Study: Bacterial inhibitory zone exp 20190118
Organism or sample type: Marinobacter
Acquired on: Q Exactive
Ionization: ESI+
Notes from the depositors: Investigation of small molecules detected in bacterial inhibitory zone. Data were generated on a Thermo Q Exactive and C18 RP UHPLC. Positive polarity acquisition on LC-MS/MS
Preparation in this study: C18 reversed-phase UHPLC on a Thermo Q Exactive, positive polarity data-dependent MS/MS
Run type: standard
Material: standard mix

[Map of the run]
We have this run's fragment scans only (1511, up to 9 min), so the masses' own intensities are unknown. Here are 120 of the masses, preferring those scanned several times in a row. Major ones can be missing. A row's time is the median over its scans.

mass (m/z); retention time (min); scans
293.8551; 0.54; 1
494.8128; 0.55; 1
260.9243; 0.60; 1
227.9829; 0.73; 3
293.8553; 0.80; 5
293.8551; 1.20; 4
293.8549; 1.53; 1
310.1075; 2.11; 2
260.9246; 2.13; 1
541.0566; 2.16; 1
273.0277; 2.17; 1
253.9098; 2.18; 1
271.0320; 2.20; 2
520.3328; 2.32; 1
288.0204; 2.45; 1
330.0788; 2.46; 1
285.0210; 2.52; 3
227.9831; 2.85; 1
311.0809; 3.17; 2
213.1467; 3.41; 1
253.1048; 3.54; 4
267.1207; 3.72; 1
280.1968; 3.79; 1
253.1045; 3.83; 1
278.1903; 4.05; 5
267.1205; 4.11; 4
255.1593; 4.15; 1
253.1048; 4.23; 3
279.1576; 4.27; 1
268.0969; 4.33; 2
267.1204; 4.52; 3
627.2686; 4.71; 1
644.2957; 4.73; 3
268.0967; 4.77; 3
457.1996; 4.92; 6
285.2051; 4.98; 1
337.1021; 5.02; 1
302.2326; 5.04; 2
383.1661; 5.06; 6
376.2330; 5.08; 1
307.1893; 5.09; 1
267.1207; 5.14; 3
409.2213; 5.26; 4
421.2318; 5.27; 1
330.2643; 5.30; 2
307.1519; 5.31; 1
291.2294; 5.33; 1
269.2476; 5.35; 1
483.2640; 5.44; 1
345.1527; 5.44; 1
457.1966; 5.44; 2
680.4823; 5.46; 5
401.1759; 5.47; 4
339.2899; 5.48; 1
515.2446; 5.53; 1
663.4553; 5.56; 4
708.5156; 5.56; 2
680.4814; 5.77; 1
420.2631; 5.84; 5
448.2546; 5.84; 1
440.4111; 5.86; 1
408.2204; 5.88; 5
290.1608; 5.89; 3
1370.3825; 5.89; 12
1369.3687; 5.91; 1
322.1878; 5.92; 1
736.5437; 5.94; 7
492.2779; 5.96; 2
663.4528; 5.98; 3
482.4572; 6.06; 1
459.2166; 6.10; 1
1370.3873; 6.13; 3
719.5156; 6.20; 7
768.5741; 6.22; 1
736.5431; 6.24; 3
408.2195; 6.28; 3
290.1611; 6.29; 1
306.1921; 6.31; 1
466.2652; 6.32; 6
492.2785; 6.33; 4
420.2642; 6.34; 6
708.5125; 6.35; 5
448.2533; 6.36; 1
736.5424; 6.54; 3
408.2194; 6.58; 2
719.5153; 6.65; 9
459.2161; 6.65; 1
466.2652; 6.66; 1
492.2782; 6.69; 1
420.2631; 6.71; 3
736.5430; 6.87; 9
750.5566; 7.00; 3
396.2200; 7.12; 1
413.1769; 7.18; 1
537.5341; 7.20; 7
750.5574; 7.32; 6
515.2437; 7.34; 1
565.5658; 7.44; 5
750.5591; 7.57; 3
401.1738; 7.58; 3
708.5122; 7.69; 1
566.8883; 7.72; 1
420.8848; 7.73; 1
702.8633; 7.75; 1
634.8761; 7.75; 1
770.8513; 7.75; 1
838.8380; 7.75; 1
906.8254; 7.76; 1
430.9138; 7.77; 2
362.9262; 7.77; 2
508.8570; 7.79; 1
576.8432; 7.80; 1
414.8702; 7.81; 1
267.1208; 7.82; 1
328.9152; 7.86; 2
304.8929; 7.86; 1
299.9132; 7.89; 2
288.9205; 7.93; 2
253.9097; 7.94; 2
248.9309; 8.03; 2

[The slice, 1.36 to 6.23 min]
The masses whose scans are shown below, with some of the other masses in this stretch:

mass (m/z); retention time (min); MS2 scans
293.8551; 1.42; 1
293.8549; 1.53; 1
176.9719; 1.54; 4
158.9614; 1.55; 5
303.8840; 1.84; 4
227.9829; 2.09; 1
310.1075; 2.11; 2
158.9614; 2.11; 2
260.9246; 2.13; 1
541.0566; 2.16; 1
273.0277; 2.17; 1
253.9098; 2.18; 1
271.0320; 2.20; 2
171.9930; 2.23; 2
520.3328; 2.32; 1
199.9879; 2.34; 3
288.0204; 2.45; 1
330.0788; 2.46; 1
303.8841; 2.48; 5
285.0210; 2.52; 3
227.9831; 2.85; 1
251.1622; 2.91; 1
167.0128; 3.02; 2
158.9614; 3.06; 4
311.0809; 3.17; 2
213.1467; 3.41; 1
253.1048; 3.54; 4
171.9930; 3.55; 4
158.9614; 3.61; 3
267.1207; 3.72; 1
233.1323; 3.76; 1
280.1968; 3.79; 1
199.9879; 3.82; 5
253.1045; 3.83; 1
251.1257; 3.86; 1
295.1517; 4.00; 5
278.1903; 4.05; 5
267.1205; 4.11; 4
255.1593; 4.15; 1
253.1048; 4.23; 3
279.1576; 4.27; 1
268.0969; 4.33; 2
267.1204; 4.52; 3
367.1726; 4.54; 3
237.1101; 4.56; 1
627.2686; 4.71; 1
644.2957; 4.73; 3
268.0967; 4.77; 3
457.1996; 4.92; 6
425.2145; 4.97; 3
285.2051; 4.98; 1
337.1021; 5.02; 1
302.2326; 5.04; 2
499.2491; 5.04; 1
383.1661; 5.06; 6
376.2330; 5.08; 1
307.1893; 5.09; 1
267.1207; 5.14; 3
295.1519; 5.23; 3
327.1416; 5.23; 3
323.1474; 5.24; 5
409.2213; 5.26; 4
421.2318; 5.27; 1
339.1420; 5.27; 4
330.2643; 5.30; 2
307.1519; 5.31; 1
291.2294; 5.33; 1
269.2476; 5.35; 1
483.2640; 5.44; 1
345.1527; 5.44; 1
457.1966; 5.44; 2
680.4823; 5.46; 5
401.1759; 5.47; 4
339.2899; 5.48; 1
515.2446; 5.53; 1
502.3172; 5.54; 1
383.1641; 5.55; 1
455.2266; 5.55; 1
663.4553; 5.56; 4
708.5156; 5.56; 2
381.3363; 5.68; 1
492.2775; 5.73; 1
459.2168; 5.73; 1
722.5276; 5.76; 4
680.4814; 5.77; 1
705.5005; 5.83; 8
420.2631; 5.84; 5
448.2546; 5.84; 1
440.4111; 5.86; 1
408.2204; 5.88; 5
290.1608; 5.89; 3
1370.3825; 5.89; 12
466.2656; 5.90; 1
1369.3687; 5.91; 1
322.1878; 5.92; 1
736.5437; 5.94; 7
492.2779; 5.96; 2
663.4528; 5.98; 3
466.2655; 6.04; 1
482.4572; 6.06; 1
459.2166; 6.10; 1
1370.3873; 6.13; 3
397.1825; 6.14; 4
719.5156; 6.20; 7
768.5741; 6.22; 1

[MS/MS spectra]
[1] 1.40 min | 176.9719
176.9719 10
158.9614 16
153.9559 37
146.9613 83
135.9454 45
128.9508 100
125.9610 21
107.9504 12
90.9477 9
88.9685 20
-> Likely inorganic or metal-containing ion. (p = 0.80)

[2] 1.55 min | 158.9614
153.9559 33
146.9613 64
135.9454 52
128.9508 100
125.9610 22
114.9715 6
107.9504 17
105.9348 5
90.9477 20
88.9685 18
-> Likely salt cluster ion. (p = 0.80)

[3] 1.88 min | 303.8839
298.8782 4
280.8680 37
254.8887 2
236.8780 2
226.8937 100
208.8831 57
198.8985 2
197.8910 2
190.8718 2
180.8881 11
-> Likely inorganic or metal-containing ion. (p = 0.80)

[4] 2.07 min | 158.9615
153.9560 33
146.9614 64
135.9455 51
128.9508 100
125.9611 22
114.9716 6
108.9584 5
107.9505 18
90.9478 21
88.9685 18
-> Likely salt cluster ion. (p = 0.80)

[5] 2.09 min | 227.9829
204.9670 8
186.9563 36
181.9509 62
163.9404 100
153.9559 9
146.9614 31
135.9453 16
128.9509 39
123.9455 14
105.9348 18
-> Likely inorganic or metal-containing ion. (p = 0.80)

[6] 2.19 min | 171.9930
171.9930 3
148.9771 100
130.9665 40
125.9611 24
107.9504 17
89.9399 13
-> Likely inorganic or metal-containing ion. (p = 0.80)

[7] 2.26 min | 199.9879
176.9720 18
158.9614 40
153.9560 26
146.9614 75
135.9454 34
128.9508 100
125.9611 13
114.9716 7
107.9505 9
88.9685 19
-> Likely inorganic or metal-containing ion. (p = 0.80)

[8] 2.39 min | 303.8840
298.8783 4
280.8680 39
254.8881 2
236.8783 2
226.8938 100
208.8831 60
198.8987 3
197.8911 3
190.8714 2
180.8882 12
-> Likely inorganic or metal-containing ion. (p = 0.80)

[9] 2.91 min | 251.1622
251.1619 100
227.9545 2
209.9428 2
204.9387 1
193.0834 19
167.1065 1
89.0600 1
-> Likely formula C13H24O3 ([M+Na]+, ion C13H24NaO3+). (p = 0.73).
Peak formulas, by exact mass: 251.1619: C13H24NaO3+ precursor | 193.0834: C9H14NaO3+ (loss of C4H10) | 167.1065: C10H15O2+
Candidates for C13H24O3 [M+Na]+, with the chance of each: menthyl lactate, CC1CCC(C(C)C)C(OC(=O)C(C)O)C1 0.16 | CC1CCC(C(C)C)C2(C1)OCC(CO)O2 0.06 | 12-keto tridecanoic acid, CC(=O)CCCCCCCCCCC(=O)O 0.05 | none of these 0.73

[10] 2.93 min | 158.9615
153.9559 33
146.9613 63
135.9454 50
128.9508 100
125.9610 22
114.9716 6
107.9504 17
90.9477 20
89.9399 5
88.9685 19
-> Likely salt cluster ion. (p = 0.80)

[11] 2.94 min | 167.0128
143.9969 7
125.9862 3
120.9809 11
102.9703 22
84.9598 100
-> Likely inorganic or metal-containing ion. (p = 0.80)

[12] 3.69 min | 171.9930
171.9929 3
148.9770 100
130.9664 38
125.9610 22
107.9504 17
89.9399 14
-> Likely inorganic or metal-containing ion. (p = 0.80)

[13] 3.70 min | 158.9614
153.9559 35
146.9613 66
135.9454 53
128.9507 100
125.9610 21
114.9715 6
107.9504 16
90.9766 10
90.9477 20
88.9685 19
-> Likely salt cluster ion. (p = 0.80)

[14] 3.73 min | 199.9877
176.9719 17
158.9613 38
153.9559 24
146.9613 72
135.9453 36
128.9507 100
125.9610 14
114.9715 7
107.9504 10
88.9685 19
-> Likely inorganic or metal-containing ion. (p = 0.80)

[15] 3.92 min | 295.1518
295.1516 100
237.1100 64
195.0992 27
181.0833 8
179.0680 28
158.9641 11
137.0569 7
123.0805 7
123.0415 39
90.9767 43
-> Tentative composition C14H24NaO5+. (p = 0.58).
Peak formulas, by exact mass: 295.1516: C14H24NaO5+ precursor | 237.1100: C11H18NaO4+ (loss of C3H6O) | 195.0992: C9H16NaO3+ | 181.0833: C8H14NaO3+ | 179.0680: C8H12NaO3+ | 137.0569: C6H10NaO2+ | 123.0415: C5H8NaO2+

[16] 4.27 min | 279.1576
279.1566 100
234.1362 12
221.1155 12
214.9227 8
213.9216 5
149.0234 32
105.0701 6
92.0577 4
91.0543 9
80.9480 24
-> Losses from the precursor: CH3NO to 234.1362. Fragments with one fitting formula: 105.0701 C8H9+, 91.0543 C7H7+. Often a marker: 91.0543 (benzyl or tropylium); isomers are possible.

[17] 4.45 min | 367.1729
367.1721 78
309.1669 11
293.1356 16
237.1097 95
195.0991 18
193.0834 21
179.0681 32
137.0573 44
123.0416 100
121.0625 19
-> Likely formula C17H28O7 ([M+Na]+, ion C17H28NaO7+). (p = 0.82).
Peak formulas, by exact mass: 367.1721: C17H28NaO7+ precursor | 309.1669: C15H26NaO5+ (loss of C2H2O2) | 293.1356: C14H22NaO5+ (loss of C3H6O2) | 237.1097: C11H18NaO4+ | 195.0991: C9H16NaO3+ | 193.0834: C9H14NaO3+ | 179.0681: C8H12NaO3+ | 137.0573: C6H10NaO2+ | 123.0416: C5H8NaO2+ | 121.0625: C6H10NaO+

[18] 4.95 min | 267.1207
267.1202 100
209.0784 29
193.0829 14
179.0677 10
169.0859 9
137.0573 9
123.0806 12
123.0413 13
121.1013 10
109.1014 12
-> Likely formula C12H20O5 ([M+Na]+, ion C12H20NaO5+). (p = 0.82).
Peak formulas, by exact mass: 267.1202: C12H20NaO5+ precursor | 209.0784: C9H14NaO4+ (loss of C3H6O) | 193.0829: C9H14NaO3+ (loss of C3H6O2) | 179.0677: C8H12NaO3+ (loss of C4H8O2) | 169.0859: C9H13O3+ (loss of C3H7NaO2) | 137.0573: C6H10NaO2+ | 123.0413: C5H8NaO2+ | 121.1013: C9H13+ | 109.1014: C8H13+

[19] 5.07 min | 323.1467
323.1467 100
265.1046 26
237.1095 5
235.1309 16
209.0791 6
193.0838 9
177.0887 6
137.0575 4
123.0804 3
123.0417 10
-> Likely formula C15H24O6 ([M+Na]+, ion C15H24NaO6+). (p = 0.87).
Peak formulas, by exact mass: 323.1467: C15H24NaO6+ precursor | 265.1046: C12H18NaO5+ (loss of C3H6O) | 237.1095: C11H18NaO4+ (loss of C4H6O2) | 235.1309: C12H20NaO3+ (loss of C3H4O3) | 209.0791: C9H14NaO4+ | 193.0838: C9H14NaO3+ | 177.0887: C9H14NaO2+ | 137.0575: C6H10NaO2+ | 123.0417: C5H8NaO2+

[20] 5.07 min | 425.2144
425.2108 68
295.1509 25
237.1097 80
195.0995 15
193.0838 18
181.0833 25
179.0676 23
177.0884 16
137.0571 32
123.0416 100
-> Formula candidates: C20H34NaO8+, score 0.24.

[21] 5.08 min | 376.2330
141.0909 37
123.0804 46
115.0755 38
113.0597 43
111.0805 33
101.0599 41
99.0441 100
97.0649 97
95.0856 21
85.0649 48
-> Tentative composition C18H34NO7+. (p = 0.82).
Peak formulas, by exact mass: 141.0909: C8H13O2+ | 115.0755: C6H11O2+ | 113.0597: C6H9O2+ | 111.0805: C7H11O+ | 101.0599: C5H9O2+ | 99.0441: C5H7O2+ | 97.0649: C6H9O+ | 95.0856: C7H11+ | 85.0649: C5H9O+

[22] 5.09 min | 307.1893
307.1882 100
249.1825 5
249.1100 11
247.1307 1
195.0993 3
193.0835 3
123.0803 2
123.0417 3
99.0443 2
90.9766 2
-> Fragments with one fitting formula: 99.0443 C5H7O2+.

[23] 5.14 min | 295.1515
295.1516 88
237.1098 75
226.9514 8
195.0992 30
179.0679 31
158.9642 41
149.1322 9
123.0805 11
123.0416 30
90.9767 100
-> Tentative composition C14H24NaO5+. (p = 0.58).
Peak formulas, by exact mass: 295.1516: C14H24NaO5+ precursor | 237.1098: C11H18NaO4+ (loss of C3H6O) | 195.0992: C9H16NaO3+ | 179.0679: C8H12NaO3+ | 149.1322: C11H17+ | 123.0416: C5H8NaO2+

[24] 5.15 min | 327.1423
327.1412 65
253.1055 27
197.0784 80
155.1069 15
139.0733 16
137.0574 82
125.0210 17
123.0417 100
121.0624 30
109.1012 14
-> Likely formula C14H24O7 ([M+Na]+, ion C14H24NaO7+). (p = 0.84).
Peak formulas, by exact mass: 327.1412: C14H24NaO7+ precursor | 253.1055: C11H18NaO5+ (loss of C3H6O2) | 197.0784: C8H14NaO4+ | 155.1069: C9H15O2+ | 139.0733: C6H12NaO2+ | 137.0574: C6H10NaO2+ | 125.0210: C4H6NaO3+ | 123.0417: C5H8NaO2+ | 121.0624: C6H10NaO+ | 109.1012: C8H13+

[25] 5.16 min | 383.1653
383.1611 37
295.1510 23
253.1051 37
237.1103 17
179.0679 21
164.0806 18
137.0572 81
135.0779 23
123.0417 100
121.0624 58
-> Likely formula C17H28O8 ([M+Na]+, ion C17H28NaO8+). (p = 0.83).
Peak formulas, by exact mass: 295.1510: C14H24NaO5+ (loss of C3H4O3) | 253.1051: C11H18NaO5+ | 237.1103: C11H18NaO4+ | 179.0679: C8H12NaO3+ | 137.0572: C6H10NaO2+ | 135.0779: C7H12NaO+ | 123.0417: C5H8NaO2+ | 121.0624: C6H10NaO+

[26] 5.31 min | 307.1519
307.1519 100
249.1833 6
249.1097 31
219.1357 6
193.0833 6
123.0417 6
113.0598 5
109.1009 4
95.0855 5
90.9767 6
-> Tentative composition C15H24NaO5+. This spectrum alone may not be enough to confirm it. (p = 0.83).
Peak formulas, by exact mass: 307.1519: C15H24NaO5+ precursor | 249.1097: C12H18NaO4+ (loss of C3H6O) | 219.1357: C12H20NaO2+ (loss of C3H4O3) | 193.0833: C9H14NaO3+ | 123.0417: C5H8NaO2+ | 113.0598: C6H9O2+ | 109.1009: C8H13+ | 95.0855: C7H11+

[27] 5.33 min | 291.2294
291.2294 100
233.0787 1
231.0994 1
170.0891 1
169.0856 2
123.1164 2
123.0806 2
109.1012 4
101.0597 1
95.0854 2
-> Fragments with one fitting formula: 123.1164 C9H15+, 109.1012 C8H13+, 95.0854 C7H11+.

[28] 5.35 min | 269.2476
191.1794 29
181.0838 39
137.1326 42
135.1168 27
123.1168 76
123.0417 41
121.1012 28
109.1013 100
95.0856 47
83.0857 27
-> Likely formula C17H32O2 ([M+H]+, ion C17H33O2+). (p = 0.78).
Peak formulas, by exact mass: 191.1794: C14H23+ | 137.1326: C10H17+ | 135.1168: C10H15+ | 123.1168: C9H15+ | 121.1012: C9H13+ | 109.1013: C8H13+ | 95.0856: C7H11+ | 83.0857: C6H11+

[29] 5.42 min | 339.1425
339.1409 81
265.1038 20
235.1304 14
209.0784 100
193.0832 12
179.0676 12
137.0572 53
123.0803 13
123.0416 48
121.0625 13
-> Likely formula C15H24O7 ([M+Na]+, ion C15H24NaO7+). (p = 0.88).
Peak formulas, by exact mass: 339.1409: C15H24NaO7+ precursor | 265.1038: C12H18NaO5+ (loss of C3H6O2) | 235.1304: C12H20NaO3+ | 209.0784: C9H14NaO4+ | 193.0832: C9H14NaO3+ | 179.0676: C8H12NaO3+ | 137.0572: C6H10NaO2+ | 123.0416: C5H8NaO2+ | 121.0625: C6H10NaO+

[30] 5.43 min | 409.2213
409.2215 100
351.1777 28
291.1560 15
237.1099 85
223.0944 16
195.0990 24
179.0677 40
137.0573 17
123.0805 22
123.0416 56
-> Likely formula C20H34O7 ([M+Na]+, ion C20H34NaO7+). (p = 0.88).
Peak formulas, by exact mass: 409.2215: C20H34NaO7+ precursor | 351.1777: C17H28NaO6+ (loss of C3H6O) | 291.1560: C15H24NaO4+ | 237.1099: C11H18NaO4+ | 223.0944: C10H16NaO4+ | 195.0990: C9H16NaO3+ | 179.0677: C8H12NaO3+ | 137.0573: C6H10NaO2+ | 123.0416: C5H8NaO2+

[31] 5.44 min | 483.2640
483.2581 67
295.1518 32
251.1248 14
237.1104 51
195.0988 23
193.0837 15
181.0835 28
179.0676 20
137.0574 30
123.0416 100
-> Not annotated.

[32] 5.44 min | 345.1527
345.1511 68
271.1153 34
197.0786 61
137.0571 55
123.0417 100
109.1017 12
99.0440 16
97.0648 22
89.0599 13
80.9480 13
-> Likely formula C14H26O8 ([M+Na]+, ion C14H26NaO8+). (p = 0.73).
Peak formulas, by exact mass: 345.1511: C14H26NaO8+ precursor | 271.1153: C11H20NaO6+ (loss of C3H6O2) | 197.0786: C8H14NaO4+ | 137.0571: C6H10NaO2+ | 123.0417: C5H8NaO2+ | 109.1017: C8H13+ | 99.0440: C5H7O2+ | 97.0648: C6H9O+ | 89.0599: C4H9O2+

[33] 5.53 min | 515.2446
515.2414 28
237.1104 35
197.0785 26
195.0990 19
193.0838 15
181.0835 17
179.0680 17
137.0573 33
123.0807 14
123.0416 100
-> Likely formula C23H40O11 ([M+Na]+, ion C23H40NaO11+). (p = 0.75).
Peak formulas, by exact mass: 515.2414: C23H40NaO11+ precursor | 237.1104: C11H18NaO4+ | 197.0785: C8H14NaO4+ | 195.0990: C9H16NaO3+ | 193.0838: C9H14NaO3+ | 181.0835: C8H14NaO3+ | 179.0680: C8H12NaO3+ | 137.0573: C6H10NaO2+ | 123.0416: C5H8NaO2+

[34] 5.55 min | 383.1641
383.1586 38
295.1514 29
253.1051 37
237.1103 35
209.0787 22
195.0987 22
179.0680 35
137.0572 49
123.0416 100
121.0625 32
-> Unassigned.

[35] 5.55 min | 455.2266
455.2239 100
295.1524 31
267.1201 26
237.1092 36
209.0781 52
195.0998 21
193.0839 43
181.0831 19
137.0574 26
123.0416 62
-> Likely formula C21H36O9 ([M+Na]+, ion C21H36NaO9+). (p = 0.90).
Peak formulas, by exact mass: 455.2239: C21H36NaO9+ precursor | 295.1524: C14H24NaO5+ | 267.1201: C12H20NaO5+ | 237.1092: C11H18NaO4+ | 209.0781: C9H14NaO4+ | 195.0998: C9H16NaO3+ | 193.0839: C9H14NaO3+ | 181.0831: C8H14NaO3+ | 137.0574: C6H10NaO2+ | 123.0416: C5H8NaO2+

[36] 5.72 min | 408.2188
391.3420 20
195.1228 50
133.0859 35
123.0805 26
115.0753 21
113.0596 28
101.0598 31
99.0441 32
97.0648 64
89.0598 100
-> Fragments with one fitting formula: 89.0598 C4H9O2+. Often a marker: 89.0598 (polyethylene glycol unit); isomers are possible.

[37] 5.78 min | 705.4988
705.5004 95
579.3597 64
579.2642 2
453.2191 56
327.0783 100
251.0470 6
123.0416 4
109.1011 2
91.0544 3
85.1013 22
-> Tentative composition C45H70O4P+. (p = 0.67).
Peak formulas, by exact mass: 705.5004: C45H70O4P+ precursor | 579.3597: C36H52O4P+ | 453.2191: C27H34O4P+ | 327.0783: C18H16O4P+ | 251.0470: C12H12O4P+ | 85.1013: C6H13+
Candidates for C45H69O4P [M+H]+, with the chance of each: tris(2-nonylphenyl) phosphate, CCCCCCCCCc1ccccc1OP(=O)(Oc1ccccc1CCCCCCCCC)Oc1ccccc1CCCCCCCCC 0.09 | tris[2-(7-methyloctyl)phenyl] phosphate, CC(C)CCCCCCc1ccccc1OP(=O)(Oc1ccccc1CCCCCCC(C)C)Oc1ccccc1CCCCCCC(C)C 0.07 | tris(4-nonylphenyl) phosphate, CCCCCCCCCc1ccc(OP(=O)(Oc2ccc(CCCCCCCCC)cc2)Oc2ccc(CCCCCCCCC)cc2)cc1 0.07 | CCCCCCC(C)(C)c1ccc(OP(=O)(Oc2ccc(C(C)(C)CCCCCC)cc2)Oc2ccc(C(C)(C)CCCCCC)cc2)cc1 (in silico) 0.04 | none of these 0.73

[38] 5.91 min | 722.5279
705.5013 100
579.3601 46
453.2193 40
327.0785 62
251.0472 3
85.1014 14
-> Tentative composition C45H73NO4P+. (p = 0.51).
Peak formulas, by exact mass: 705.5013: C45H70O4P+ (loss of NH3) | 579.3601: C36H52O4P+ | 453.2193: C27H34O4P+ | 327.0785: C18H16O4P+ | 85.1014: C6H13+
Candidates for C45H69O4P [M+NH4]+, with the chance of each: tris(4-nonylphenyl) phosphate, CCCCCCCCCc1ccc(OP(=O)(Oc2ccc(CCCCCCCCC)cc2)Oc2ccc(CCCCCCCCC)cc2)cc1 0.20 | tris(2-nonylphenyl) phosphate, CCCCCCCCCc1ccccc1OP(=O)(Oc1ccccc1CCCCCCCCC)Oc1ccccc1CCCCCCCCC 0.05 | (3-nonylphenyl) bis(4-nonylphenyl) phosphate, CCCCCCCCCc1ccc(OP(=O)(Oc2ccc(CCCCCCCCC)cc2)Oc2cccc(CCCCCCCCC)c2)cc1 0.03 | CC(C)CCCCCCc1ccc(OP(=O)(Oc2ccc(CCCCCCC(C)C)cc2)Oc2ccc(CCCCCCC(C)C)cc2)cc1 (in silico) 0.03 | none of these 0.69

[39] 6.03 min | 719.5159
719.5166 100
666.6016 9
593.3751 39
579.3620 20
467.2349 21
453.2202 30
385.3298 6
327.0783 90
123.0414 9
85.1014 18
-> Likely formula C46H71O4P ([M+H]+, ion C46H72O4P+). (p = 0.71).
Peak formulas, by exact mass: 719.5166: C46H72O4P+ precursor | 593.3751: C37H54O4P+ | 579.3620: C36H52O4P+ | 467.2349: C28H36O4P+ | 453.2202: C27H34O4P+ | 327.0783: C18H16O4P+ | 85.1014: C6H13+

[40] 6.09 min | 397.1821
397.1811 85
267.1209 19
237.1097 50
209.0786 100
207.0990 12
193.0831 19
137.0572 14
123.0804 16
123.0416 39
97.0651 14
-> Likely formula C18H30O8 ([M+Na]+, ion C18H30NaO8+). (p = 0.90).
Peak formulas, by exact mass: 397.1811: C18H30NaO8+ precursor | 267.1209: C12H20NaO5+ | 237.1097: C11H18NaO4+ | 209.0786: C9H14NaO4+ | 207.0990: C10H16NaO3+ | 193.0831: C9H14NaO3+ | 137.0572: C6H10NaO2+ | 123.0416: C5H8NaO2+ | 97.0651: C6H9O+

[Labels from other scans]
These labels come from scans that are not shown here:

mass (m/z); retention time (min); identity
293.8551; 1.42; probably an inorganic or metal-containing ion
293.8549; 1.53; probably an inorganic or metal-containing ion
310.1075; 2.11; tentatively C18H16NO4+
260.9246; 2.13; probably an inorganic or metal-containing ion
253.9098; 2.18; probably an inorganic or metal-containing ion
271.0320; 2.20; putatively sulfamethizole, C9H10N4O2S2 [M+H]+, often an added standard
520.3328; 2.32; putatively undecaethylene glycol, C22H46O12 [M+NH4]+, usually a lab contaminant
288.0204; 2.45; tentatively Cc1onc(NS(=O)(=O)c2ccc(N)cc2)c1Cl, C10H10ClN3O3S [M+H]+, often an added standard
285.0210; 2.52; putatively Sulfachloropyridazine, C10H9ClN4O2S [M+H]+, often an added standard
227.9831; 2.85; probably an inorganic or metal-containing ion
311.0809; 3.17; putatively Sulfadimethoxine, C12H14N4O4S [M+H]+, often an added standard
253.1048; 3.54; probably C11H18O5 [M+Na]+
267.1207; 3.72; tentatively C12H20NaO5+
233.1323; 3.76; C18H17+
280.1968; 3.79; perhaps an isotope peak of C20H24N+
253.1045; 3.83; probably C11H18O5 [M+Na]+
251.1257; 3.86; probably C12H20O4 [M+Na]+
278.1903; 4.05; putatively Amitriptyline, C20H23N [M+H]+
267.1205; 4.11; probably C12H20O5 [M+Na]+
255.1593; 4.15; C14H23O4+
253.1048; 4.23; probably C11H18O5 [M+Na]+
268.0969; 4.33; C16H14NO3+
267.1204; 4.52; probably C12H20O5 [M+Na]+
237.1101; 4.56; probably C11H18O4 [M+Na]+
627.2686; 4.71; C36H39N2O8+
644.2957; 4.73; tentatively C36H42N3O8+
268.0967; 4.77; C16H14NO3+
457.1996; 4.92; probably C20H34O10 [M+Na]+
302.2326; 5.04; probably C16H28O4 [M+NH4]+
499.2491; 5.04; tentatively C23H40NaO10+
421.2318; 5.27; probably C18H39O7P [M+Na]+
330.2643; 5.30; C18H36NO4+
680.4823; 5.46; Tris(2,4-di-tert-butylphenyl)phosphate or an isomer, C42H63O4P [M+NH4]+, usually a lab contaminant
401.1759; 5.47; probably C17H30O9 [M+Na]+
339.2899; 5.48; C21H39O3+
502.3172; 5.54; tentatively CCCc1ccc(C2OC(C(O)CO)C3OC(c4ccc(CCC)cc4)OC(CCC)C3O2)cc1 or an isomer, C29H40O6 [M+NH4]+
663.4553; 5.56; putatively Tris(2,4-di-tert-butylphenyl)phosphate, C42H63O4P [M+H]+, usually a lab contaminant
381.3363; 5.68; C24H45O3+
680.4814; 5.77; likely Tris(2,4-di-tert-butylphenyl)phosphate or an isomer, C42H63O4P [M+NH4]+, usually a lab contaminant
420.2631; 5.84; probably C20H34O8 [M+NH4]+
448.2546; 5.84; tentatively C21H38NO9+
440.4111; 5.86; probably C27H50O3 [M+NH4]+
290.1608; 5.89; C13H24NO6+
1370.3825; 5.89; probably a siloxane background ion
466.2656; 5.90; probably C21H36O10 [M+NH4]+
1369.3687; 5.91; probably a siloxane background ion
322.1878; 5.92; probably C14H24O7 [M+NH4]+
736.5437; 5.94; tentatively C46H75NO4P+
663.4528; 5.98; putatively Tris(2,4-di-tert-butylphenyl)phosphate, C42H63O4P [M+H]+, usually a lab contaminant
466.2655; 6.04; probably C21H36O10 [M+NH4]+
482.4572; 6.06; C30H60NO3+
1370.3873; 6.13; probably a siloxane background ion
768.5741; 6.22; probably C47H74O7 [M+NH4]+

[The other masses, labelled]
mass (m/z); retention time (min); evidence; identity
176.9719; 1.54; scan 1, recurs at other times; probably an inorganic or metal-containing ion (perhaps background, or a peak's tail)
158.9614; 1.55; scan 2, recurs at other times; probably a salt cluster ion (perhaps background, or a peak's tail)
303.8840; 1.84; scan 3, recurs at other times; probably an inorganic or metal-containing ion (perhaps background, or a peak's tail)
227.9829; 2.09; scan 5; probably an inorganic or metal-containing ion
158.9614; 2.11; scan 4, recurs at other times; probably a salt cluster ion (perhaps background, or a peak's tail)
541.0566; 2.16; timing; probably [2M+H]+ of the molecule that gives 271.0320 (putatively sulfamethizole), often an added standard
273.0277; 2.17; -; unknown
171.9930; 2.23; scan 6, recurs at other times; probably an inorganic or metal-containing ion (perhaps background, or a peak's tail)
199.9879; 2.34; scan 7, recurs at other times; probably an inorganic or metal-containing ion (perhaps background, or a peak's tail)
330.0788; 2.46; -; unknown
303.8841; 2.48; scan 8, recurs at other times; probably an inorganic or metal-containing ion (perhaps background, or a peak's tail)
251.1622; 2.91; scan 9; probably C13H24O3 [M+Na]+
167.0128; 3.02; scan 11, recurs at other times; probably an inorganic or metal-containing ion (perhaps background, or a peak's tail)
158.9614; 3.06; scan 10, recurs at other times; probably a salt cluster ion (perhaps background, or a peak's tail)
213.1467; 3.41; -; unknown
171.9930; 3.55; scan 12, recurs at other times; probably an inorganic or metal-containing ion (perhaps background, or a peak's tail)
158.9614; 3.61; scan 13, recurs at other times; probably a salt cluster ion (perhaps background, or a peak's tail)
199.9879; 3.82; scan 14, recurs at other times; probably an inorganic or metal-containing ion (perhaps background, or a peak's tail)
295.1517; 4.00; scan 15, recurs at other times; tentatively C14H24NaO5+ (perhaps background, or a peak's tail)
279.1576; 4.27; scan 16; unknown
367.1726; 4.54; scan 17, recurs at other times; probably C17H28O7 [M+Na]+ (perhaps background, or a peak's tail)
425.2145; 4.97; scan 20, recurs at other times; unknown (perhaps background, or a peak's tail)
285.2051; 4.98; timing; probably [M+H]+ of the molecule that gives 302.2326 (C16H28O4)
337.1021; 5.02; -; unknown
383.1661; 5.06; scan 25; probably C17H28O8 [M+Na]+
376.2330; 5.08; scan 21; tentatively C18H34NO7+
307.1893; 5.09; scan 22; unknown
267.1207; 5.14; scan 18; probably C12H20O5 [M+Na]+
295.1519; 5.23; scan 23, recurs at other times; tentatively C14H24NaO5+ (perhaps background, or a peak's tail)
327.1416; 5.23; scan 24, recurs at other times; probably C14H24O7 [M+Na]+ (perhaps background, or a peak's tail)
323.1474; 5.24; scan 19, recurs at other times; probably C15H24O6 [M+Na]+ (perhaps background, or a peak's tail)
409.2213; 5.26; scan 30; probably C20H34O7 [M+Na]+
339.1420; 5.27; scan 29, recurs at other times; probably C15H24O7 [M+Na]+ (perhaps background, or a peak's tail)
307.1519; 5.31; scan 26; tentatively C15H24NaO5+
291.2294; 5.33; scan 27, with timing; probably [M+Na]+ of the molecule that gives 269.2476 (C17H32O2)
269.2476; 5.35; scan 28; probably C17H32O2 [M+H]+
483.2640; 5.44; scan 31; unknown
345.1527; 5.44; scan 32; probably C14H26O8 [M+Na]+
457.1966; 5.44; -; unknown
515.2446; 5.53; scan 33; probably C23H40O11 [M+Na]+
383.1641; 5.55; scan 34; unknown
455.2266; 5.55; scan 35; probably C21H36O9 [M+Na]+
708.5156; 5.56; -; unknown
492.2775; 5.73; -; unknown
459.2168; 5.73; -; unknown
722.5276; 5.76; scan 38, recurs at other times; tentatively C45H73NO4P+ (perhaps background, or a peak's tail)
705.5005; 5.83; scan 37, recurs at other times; tentatively C45H70O4P+ (perhaps background, or a peak's tail)
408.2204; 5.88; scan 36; unknown
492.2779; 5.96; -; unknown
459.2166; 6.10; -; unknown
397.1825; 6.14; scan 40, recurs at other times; probably C18H30O8 [M+Na]+ (perhaps background, or a peak's tail)
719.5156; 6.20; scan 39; probably C46H71O4P [M+H]+

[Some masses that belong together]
- At 2.20 min, 2 masses probably come from one molecule, putatively sulfamethizole (C9H10N4O2S2), often an added standard: 271.0320 [M+H]+ and 541.0566 [2M+H]+.
- At 5.04 min, 2 masses probably come from one molecule, C16H28O4: 302.2326 [M+NH4]+ and 285.2051 [M+H]+.
- At 5.35 min, 2 masses probably come from one molecule, C17H32O2: 269.2476 [M+H]+ and 291.2294 [M+Na]+.